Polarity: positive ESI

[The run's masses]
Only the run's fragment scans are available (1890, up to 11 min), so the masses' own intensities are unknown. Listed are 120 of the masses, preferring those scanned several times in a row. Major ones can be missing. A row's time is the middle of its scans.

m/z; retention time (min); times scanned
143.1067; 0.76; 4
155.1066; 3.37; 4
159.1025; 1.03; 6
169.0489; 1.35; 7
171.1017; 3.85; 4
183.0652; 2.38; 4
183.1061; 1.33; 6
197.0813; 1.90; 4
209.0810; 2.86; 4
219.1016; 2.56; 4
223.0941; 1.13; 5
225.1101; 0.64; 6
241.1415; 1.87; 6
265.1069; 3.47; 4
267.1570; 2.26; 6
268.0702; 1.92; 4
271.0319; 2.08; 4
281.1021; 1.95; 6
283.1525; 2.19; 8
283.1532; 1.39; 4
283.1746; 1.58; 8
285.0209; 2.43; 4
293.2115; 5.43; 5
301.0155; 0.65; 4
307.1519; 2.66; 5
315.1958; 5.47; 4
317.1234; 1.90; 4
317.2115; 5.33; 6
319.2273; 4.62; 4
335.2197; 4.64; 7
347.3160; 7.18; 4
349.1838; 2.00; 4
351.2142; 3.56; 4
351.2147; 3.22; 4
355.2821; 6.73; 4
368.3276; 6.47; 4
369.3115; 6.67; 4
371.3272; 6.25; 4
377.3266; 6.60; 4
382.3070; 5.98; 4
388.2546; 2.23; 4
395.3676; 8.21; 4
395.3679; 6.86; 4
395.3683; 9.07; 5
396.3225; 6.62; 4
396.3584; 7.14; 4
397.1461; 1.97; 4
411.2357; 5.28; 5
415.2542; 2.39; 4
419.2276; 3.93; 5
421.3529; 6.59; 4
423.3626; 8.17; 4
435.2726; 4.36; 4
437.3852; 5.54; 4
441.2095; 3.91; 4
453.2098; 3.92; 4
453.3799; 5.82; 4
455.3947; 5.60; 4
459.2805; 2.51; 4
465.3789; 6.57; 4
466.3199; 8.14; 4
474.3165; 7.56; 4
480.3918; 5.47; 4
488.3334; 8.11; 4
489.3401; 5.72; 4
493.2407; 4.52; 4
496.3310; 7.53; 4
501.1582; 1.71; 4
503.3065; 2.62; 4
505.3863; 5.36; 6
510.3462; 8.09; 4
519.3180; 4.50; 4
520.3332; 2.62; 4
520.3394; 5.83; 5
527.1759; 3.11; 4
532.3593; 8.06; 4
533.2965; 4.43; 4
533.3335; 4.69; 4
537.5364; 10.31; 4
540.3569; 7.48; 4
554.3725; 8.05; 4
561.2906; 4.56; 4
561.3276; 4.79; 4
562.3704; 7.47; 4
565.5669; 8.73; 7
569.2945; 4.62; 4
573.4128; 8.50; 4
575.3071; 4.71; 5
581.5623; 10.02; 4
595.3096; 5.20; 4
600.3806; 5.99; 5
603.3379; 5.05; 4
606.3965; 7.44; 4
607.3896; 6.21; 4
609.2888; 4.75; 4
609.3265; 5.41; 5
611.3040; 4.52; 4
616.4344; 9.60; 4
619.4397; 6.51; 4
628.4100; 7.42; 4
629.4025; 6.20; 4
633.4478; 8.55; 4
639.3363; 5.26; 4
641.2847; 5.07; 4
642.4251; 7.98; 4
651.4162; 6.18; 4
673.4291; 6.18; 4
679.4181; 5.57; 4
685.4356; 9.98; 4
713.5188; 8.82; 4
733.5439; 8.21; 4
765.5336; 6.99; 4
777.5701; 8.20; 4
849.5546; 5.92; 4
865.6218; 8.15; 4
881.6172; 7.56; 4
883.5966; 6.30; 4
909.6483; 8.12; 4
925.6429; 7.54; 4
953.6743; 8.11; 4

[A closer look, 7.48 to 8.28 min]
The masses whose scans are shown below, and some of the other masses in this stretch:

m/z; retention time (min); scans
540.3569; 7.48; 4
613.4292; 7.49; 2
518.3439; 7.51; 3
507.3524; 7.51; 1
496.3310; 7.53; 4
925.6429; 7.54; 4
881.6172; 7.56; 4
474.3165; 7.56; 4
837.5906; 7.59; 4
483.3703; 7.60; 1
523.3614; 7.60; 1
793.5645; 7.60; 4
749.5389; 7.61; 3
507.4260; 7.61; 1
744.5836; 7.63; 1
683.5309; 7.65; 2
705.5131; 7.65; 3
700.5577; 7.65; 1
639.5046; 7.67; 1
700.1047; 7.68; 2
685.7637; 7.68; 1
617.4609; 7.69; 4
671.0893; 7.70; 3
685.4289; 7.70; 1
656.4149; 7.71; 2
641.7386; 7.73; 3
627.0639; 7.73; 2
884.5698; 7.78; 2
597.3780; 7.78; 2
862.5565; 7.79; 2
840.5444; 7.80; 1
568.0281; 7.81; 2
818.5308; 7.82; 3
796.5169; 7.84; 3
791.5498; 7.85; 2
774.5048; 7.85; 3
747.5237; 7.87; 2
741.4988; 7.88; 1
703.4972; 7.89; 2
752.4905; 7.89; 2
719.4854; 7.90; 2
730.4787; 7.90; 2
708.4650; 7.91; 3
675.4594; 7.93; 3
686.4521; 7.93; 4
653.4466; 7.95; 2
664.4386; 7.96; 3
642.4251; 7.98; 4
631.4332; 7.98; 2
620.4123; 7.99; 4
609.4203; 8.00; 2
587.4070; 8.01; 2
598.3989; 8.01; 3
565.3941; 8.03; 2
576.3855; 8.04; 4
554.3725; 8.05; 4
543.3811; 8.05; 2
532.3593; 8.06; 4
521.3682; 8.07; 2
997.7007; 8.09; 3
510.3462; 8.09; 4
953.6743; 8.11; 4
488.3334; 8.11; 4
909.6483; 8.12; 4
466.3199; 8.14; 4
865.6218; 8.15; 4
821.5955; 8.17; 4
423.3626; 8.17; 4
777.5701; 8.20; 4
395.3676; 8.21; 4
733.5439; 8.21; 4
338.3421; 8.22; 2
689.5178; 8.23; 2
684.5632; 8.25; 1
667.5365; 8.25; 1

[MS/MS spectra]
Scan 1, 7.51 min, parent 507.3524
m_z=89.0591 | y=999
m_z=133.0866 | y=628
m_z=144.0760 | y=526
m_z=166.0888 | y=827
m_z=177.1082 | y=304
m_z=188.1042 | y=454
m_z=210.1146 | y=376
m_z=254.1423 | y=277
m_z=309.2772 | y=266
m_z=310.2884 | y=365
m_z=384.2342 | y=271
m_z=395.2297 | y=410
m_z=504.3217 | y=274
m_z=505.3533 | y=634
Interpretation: Low-mass fragments fit 144.0760 C5H10N3O2+, 89.0591 C4H9O2+. Possible markers: 89.0591 (polyethylene glycol unit).

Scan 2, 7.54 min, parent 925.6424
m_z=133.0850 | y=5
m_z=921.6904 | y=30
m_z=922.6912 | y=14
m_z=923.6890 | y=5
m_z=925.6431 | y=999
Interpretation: Tentative composition C46H94NaO16+. This ion alone may not settle the call.

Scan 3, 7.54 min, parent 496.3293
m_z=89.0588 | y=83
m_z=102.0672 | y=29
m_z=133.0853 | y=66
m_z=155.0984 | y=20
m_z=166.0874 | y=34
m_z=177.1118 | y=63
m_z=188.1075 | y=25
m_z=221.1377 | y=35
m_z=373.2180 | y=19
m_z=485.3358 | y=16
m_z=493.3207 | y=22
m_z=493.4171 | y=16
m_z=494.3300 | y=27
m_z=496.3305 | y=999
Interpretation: Low-mass fragments fit 89.0588 C4H9O2+. Possible markers: 89.0588 (polyethylene glycol unit).

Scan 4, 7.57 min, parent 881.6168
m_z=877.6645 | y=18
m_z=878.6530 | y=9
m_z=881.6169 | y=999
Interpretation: Tentative composition C44H90NaO15+. This ion alone may not settle the call.

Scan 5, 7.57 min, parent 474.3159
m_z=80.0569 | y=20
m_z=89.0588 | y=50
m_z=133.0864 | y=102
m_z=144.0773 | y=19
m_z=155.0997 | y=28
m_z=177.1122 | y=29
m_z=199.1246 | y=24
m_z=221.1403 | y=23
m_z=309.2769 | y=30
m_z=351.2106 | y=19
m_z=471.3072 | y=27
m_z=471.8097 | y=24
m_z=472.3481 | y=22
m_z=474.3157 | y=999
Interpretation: Low-mass fragments fit 133.0864 C6H13O3+. Possible markers: 133.0864 (polyethylene glycol unit).

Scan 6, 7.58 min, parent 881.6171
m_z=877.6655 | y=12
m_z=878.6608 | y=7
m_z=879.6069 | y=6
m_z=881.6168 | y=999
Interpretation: Tentative composition C44H90NaO15+. This ion alone may not settle the call.

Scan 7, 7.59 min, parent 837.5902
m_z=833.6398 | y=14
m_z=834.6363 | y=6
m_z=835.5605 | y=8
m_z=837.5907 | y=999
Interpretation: Tentative composition C42H86NaO14+. This ion alone may not settle the call.

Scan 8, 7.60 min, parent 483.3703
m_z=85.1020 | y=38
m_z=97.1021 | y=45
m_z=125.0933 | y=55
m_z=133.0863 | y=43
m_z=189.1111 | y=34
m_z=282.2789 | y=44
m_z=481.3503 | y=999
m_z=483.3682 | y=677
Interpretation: Tentative composition C28H51O6+. A better scan would help confirm this.

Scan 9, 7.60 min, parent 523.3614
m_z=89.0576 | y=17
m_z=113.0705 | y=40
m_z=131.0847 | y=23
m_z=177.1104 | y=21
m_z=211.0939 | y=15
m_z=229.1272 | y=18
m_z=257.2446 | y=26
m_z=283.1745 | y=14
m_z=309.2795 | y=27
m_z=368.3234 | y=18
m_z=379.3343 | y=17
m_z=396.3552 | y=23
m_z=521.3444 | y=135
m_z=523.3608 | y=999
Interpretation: Tentative composition C28H52NaO7+. A better scan would help confirm this.

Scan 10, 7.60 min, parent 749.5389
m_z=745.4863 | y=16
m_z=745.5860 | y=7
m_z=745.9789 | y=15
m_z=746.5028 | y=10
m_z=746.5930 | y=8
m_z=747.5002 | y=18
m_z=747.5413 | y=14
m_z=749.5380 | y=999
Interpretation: Tentative composition C38H78NaO12+. This ion alone may not settle the call.

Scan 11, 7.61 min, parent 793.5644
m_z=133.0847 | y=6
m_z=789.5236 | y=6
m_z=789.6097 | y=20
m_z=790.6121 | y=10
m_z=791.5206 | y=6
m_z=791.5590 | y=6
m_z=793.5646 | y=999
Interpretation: Tentative composition C40H82NaO13+. This ion alone may not settle the call.

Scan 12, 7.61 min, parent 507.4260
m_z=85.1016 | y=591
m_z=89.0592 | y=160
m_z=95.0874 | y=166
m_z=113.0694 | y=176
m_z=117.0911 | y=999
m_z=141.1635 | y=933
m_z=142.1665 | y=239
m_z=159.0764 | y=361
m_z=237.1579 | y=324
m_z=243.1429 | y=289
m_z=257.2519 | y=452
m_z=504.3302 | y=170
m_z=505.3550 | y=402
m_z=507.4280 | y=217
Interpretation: Tentative composition C28H59O7+. A better scan would help confirm this. Some main peaks are unassigned, so the spectrum may be mixed.

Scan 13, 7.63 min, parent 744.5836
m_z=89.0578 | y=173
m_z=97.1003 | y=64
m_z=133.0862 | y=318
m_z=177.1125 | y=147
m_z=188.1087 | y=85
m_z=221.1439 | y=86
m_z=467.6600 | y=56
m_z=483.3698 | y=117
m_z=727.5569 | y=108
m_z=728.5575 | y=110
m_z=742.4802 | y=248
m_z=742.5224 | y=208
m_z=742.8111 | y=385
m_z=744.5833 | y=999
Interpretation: C38H82NO12+; most likely C38H78O12 as [M+NH4]+. No structure assigned.

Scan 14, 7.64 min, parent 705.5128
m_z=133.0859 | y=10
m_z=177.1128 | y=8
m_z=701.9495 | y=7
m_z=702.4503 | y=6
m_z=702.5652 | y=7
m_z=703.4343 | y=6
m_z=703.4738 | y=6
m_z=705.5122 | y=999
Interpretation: Tentative composition C36H74NaO11+. This ion alone may not settle the call.

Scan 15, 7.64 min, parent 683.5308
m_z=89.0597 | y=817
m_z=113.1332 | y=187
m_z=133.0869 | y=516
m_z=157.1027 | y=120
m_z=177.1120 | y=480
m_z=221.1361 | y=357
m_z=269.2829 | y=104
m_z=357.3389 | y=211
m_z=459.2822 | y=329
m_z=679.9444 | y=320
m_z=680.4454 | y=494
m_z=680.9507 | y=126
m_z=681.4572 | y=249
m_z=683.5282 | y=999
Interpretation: Tentative composition C36H75O11+. A better scan would help confirm this.

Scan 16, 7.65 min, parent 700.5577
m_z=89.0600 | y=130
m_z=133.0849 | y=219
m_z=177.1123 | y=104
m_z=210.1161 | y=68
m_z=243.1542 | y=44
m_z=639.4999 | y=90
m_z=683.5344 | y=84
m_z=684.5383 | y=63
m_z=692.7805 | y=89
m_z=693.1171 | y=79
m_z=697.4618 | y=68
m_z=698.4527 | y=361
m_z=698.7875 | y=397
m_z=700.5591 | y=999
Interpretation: Tentative composition C36H78NO11+.

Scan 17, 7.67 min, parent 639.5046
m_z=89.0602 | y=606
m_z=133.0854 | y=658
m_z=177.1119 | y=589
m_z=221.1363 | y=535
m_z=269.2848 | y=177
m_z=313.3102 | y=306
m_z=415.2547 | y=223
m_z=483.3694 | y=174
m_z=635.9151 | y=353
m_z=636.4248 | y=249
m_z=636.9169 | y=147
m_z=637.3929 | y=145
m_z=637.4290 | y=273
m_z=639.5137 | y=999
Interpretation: Low-mass fragments fit 89.0602 C4H9O2+. Possible markers: 89.0602 (polyethylene glycol unit).

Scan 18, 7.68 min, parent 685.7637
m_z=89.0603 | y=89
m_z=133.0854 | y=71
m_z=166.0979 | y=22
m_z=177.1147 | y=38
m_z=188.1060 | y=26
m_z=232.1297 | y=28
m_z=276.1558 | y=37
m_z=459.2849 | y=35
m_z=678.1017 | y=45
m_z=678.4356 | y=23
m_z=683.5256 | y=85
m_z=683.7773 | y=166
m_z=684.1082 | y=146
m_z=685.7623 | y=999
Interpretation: Low-mass fragments fit 89.0603 C4H9O2+. Possible markers: 89.0603 (polyethylene glycol unit).

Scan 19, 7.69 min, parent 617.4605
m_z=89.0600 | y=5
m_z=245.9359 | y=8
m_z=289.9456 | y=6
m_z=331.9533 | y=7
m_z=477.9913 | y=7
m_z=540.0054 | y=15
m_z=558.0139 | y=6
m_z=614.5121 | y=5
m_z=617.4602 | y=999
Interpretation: The ion is C32H66NaO9+. This ion alone may not settle the call.

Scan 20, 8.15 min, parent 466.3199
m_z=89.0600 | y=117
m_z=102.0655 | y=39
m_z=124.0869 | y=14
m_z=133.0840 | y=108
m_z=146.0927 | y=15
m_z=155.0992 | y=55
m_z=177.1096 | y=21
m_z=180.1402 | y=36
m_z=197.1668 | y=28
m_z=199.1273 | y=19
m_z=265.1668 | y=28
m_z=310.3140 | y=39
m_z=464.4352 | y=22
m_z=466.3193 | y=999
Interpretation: Low-mass fragments fit 124.0869 C6H10N3+, 102.0655 C3H8N3O+, 89.0600 C4H9O2+. Possible markers: 89.0600 (polyethylene glycol unit).

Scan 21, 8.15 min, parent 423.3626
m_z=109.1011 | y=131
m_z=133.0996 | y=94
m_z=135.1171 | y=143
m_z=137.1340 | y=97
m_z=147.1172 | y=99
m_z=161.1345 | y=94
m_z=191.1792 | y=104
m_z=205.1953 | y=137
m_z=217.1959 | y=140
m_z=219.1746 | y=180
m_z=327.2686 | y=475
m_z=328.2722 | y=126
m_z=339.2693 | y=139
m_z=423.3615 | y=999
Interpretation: C30H47O+; most likely C30H46O as [M+H]+. No structure assigned.
Peak formulas, by exact mass: m/z 423.3615 C30H47O+ precursor; m/z 327.2686 C23H35O+ loss of C7H12; m/z 219.1746 C15H23O+; m/z 205.1953 C15H25+; m/z 191.1792 C14H23+; m/z 147.1172 C11H15+; m/z 135.1171 C10H15+; m/z 109.1011 C8H13+

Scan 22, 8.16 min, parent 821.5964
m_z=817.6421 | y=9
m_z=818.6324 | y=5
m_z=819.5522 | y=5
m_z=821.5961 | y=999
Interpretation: Tentative composition C42H86NaO13+. This ion alone may not settle the call.

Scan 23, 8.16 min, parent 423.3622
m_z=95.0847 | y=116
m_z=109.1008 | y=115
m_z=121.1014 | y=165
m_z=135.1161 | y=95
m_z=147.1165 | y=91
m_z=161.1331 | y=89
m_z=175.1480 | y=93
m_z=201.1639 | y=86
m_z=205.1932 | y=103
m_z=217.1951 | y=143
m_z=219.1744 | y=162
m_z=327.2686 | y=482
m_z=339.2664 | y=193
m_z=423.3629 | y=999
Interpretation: C30H47O+; most likely C30H46O as [M+H]+. No structure assigned.
Peak formulas, by exact mass: m/z 423.3629 C30H47O+ precursor; m/z 339.2664 C24H35O+ loss of C6H12; m/z 327.2686 C23H35O+ loss of C7H12; m/z 219.1744 C15H23O+; m/z 217.1951 C16H25+; m/z 201.1639 C15H21+; m/z 175.1480 C13H19+; m/z 161.1331 C12H17+; m/z 147.1165 C11H15+; m/z 135.1161 C10H15+; m/z 121.1014 C9H13+; m/z 109.1008 C8H13+; m/z 95.0847 C7H11+

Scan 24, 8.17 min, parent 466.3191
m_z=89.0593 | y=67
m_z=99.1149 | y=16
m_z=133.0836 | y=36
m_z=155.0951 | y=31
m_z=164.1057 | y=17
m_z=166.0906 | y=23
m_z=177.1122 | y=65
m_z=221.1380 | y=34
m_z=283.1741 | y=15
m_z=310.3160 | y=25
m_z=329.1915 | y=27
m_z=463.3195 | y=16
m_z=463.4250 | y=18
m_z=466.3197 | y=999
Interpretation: Low-mass fragments fit 89.0593 C4H9O2+. Possible markers: 89.0593 (polyethylene glycol unit).

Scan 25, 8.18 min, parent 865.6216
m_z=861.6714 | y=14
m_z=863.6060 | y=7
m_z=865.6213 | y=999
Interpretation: Tentative composition C44H90NaO14+. This ion alone may not settle the call.

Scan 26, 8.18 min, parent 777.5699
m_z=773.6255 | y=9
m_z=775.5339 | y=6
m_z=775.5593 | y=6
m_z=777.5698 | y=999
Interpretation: Tentative composition C40H82NaO12+. This ion alone may not settle the call.

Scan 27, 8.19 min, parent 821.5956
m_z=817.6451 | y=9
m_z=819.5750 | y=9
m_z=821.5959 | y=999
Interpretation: Tentative composition C42H86NaO13+. This ion alone may not settle the call.

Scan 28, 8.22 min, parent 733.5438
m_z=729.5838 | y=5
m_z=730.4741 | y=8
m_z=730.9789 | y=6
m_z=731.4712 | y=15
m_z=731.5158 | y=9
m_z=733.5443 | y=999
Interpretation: Tentative composition C38H78NaO11+. This ion alone may not settle the call.

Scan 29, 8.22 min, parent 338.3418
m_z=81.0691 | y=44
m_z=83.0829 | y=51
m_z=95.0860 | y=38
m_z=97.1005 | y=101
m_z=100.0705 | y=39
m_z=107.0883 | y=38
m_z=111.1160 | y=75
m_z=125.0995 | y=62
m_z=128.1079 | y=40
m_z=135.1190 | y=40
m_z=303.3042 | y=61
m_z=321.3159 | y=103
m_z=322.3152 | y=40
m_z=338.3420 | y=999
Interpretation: Probably FA 22:1 amide, C22H43NO, as [M+H]+.

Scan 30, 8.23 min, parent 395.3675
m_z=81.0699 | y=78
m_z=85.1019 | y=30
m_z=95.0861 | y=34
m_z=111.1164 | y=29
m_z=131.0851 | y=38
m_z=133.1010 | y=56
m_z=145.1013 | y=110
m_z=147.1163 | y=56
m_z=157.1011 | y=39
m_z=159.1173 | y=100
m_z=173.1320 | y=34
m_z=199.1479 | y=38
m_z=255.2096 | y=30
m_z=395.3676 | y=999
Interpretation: Tentative composition C29H47+. Class: Steroids and steroid derivatives.
Peak formulas, by exact mass: m/z 395.3676 C29H47+ precursor; m/z 255.2096 C19H27+ loss of C10H20; m/z 199.1479 C15H19+ loss of C14H28; m/z 173.1320 C13H17+; m/z 159.1173 C12H15+; m/z 157.1011 C12H13+; m/z 147.1163 C11H15+; m/z 145.1013 C11H13+; m/z 133.1010 C10H13+; m/z 131.0851 C10H11+; m/z 111.1164 C8H15+; m/z 95.0861 C7H11+; m/z 85.1019 C6H13+; m/z 81.0699 C6H9+
Structure candidates, most likely first: Ikshusterol, CCC(CCC(C)C1CCC2C3C(O)C=C4CC(O)CCC4(C)C3CCC12C)C(C)C as [M+H-2H2O]+ 0.19; Stigmast-4-ene-3,6-diol, CCC(CCC(C)C1CCC2C3CC(O)C4=CC(O)CCC4(C)C3CCC12C)C(C)C as [M+H-2H2O]+ 0.04; CCC(CCC(C)C1CCC2C3C=CC4=CC=CCC4(C)C3CCC12C)C(C)C as [M+H]+ 0.04; other 0.73

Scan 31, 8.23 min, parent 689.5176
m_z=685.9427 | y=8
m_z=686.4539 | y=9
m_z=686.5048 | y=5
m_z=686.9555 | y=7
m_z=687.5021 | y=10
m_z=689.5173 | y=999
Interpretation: Reads as inorganic or metal-containing ion.

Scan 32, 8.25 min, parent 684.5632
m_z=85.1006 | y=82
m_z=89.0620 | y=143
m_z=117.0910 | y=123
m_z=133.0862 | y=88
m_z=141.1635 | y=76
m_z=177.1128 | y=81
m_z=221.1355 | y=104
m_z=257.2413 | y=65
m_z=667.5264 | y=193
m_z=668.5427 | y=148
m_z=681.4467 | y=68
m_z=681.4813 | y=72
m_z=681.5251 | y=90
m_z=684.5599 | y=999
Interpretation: Tentative composition C36H78NO10+.

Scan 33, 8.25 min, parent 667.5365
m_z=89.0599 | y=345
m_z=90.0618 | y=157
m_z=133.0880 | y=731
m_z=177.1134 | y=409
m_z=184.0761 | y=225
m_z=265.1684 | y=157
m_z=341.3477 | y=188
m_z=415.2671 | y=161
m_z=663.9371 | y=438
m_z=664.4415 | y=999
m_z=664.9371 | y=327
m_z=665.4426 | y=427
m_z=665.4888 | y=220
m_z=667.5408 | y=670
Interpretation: Low-mass fragments fit 89.0599 C4H9O2+. Possible markers: 89.0599 (polyethylene glycol unit).

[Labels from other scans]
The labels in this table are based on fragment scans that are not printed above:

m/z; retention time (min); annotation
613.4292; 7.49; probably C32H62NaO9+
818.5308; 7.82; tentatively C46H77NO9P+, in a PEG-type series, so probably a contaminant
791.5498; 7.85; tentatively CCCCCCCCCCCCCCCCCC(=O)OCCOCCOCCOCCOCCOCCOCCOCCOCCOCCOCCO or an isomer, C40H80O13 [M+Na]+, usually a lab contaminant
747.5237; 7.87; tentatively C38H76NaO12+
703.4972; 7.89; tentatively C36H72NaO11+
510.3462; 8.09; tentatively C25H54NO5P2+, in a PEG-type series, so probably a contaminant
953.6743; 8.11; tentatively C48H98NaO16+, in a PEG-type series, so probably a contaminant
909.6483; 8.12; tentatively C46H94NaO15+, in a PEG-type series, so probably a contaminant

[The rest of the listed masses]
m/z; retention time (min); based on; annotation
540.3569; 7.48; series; probably a PEG-type polymer or detergent, in a series with steps of C2H4O
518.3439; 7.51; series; probably a PEG-type polymer or detergent, in a series with steps of C2H4O
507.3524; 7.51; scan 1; unlabelled
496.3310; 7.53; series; probably a PEG-type polymer or detergent, in a series with steps of C2H4O
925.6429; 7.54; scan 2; tentatively C46H94NaO16+
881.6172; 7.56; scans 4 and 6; tentatively C44H90NaO15+
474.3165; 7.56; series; probably a PEG-type polymer or detergent, in a series with steps of C2H4O
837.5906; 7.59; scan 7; tentatively C42H86NaO14+
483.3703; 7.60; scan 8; tentatively C28H51O6+
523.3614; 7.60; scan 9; tentatively C28H52NaO7+
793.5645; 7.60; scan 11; tentatively C40H82NaO13+
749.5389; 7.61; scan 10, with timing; probably [M+Na]+ of the molecule that gives 744.5836 (C38H78O12)
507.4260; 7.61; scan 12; tentatively C28H59O7+ (the spectrum may be mixed)
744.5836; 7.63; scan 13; probably C38H78O12 [M+NH4]+
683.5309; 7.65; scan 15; tentatively C36H75O11+
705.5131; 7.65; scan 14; tentatively C36H74NaO11+
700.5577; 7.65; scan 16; tentatively C36H78NO11+
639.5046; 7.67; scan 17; unlabelled
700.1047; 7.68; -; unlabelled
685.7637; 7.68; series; probably a PEG-type polymer or detergent, in a series with steps of C2H4O
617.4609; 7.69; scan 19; probably C32H66NaO9+
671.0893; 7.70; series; probably a PEG-type polymer or detergent, in a series with steps of C2H4O
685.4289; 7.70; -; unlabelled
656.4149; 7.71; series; probably a PEG-type polymer or detergent, in a series with steps of C2H4O
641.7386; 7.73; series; probably a PEG-type polymer or detergent, in a series with steps of C2H4O
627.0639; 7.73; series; probably a PEG-type polymer or detergent, in a series with steps of C2H4O
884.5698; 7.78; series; probably a PEG-type polymer or detergent, in a series with steps of C2H4O
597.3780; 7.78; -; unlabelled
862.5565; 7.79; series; probably a PEG-type polymer or detergent, in a series with steps of C2H4O
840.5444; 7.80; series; probably a PEG-type polymer or detergent, in a series with steps of C2H4O
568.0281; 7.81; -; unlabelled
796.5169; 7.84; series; probably a PEG-type polymer or detergent, in a series with steps of C2H4O
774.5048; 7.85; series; probably a PEG-type polymer or detergent, in a series with steps of C2H4O
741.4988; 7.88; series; probably a PEG-type polymer or detergent, in a series with steps of C2H4O
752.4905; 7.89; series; probably a PEG-type polymer or detergent, in a series with steps of C2H4O
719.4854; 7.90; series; probably a PEG-type polymer or detergent, in a series with steps of C2H4O
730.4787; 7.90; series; probably a PEG-type polymer or detergent, in a series with steps of C2H4O
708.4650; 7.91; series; probably a PEG-type polymer or detergent, in a series with steps of C2H4O
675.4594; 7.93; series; probably a PEG-type polymer or detergent, in a series with steps of C2H4O
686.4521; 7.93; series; probably a PEG-type polymer or detergent, in a series with steps of C2H4O
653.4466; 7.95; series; probably a PEG-type polymer or detergent, in a series with steps of C2H4O
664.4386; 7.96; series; probably a PEG-type polymer or detergent, in a series with steps of C2H4O
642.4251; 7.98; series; probably a PEG-type polymer or detergent, in a series with steps of C2H4O
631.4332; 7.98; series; probably a PEG-type polymer or detergent, in a series with steps of C2H4O
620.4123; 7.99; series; probably a PEG-type polymer or detergent, in a series with steps of C2H4O
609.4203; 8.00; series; probably a PEG-type polymer or detergent, in a series with steps of C2H4O
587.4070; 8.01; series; probably a PEG-type polymer or detergent, in a series with steps of C2H4O
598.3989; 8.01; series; probably a PEG-type polymer or detergent, in a series with steps of C2H4O
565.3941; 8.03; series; probably a PEG-type polymer or detergent, in a series with steps of C2H4O
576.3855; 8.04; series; probably a PEG-type polymer or detergent, in a series with steps of C2H4O
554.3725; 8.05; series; probably a PEG-type polymer or detergent, in a series with steps of C2H4O
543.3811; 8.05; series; probably a PEG-type polymer or detergent, in a series with steps of C2H4O
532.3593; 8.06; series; probably a PEG-type polymer or detergent, in a series with steps of C2H4O
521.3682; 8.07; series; probably a PEG-type polymer or detergent, in a series with steps of C2H4O
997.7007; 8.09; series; probably a PEG-type polymer or detergent, in a series with steps of C2H4O
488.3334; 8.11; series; probably a PEG-type polymer or detergent, in a series with steps of C2H4O
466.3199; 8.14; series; probably a PEG-type polymer or detergent, in a series with steps of C2H4O
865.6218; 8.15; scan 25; tentatively C44H90NaO14+, in a PEG-type series, so probably a contaminant
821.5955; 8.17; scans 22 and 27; tentatively C42H86NaO13+, in a PEG-type series, so probably a contaminant
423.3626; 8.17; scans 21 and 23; probably C30H46O [M+H]+
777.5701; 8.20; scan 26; tentatively C40H82NaO12+, in a PEG-type series, so probably a contaminant
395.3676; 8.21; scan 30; tentatively C29H47+
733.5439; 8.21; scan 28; tentatively C38H78NaO11+, in a PEG-type series, so probably a contaminant
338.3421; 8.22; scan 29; likely FA 22:1 amide, C22H43NO [M+H]+, usually a lab contaminant
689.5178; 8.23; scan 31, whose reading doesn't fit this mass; probably a PEG-type polymer or detergent, in a series with steps of C2H4O
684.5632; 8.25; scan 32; tentatively C36H78NO10+
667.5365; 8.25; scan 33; unlabelled

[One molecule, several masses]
- At 7.63 min, 2 masses probably come from one molecule, C38H78O12: 744.5836 [M+NH4]+ and 749.5389 [M+Na]+.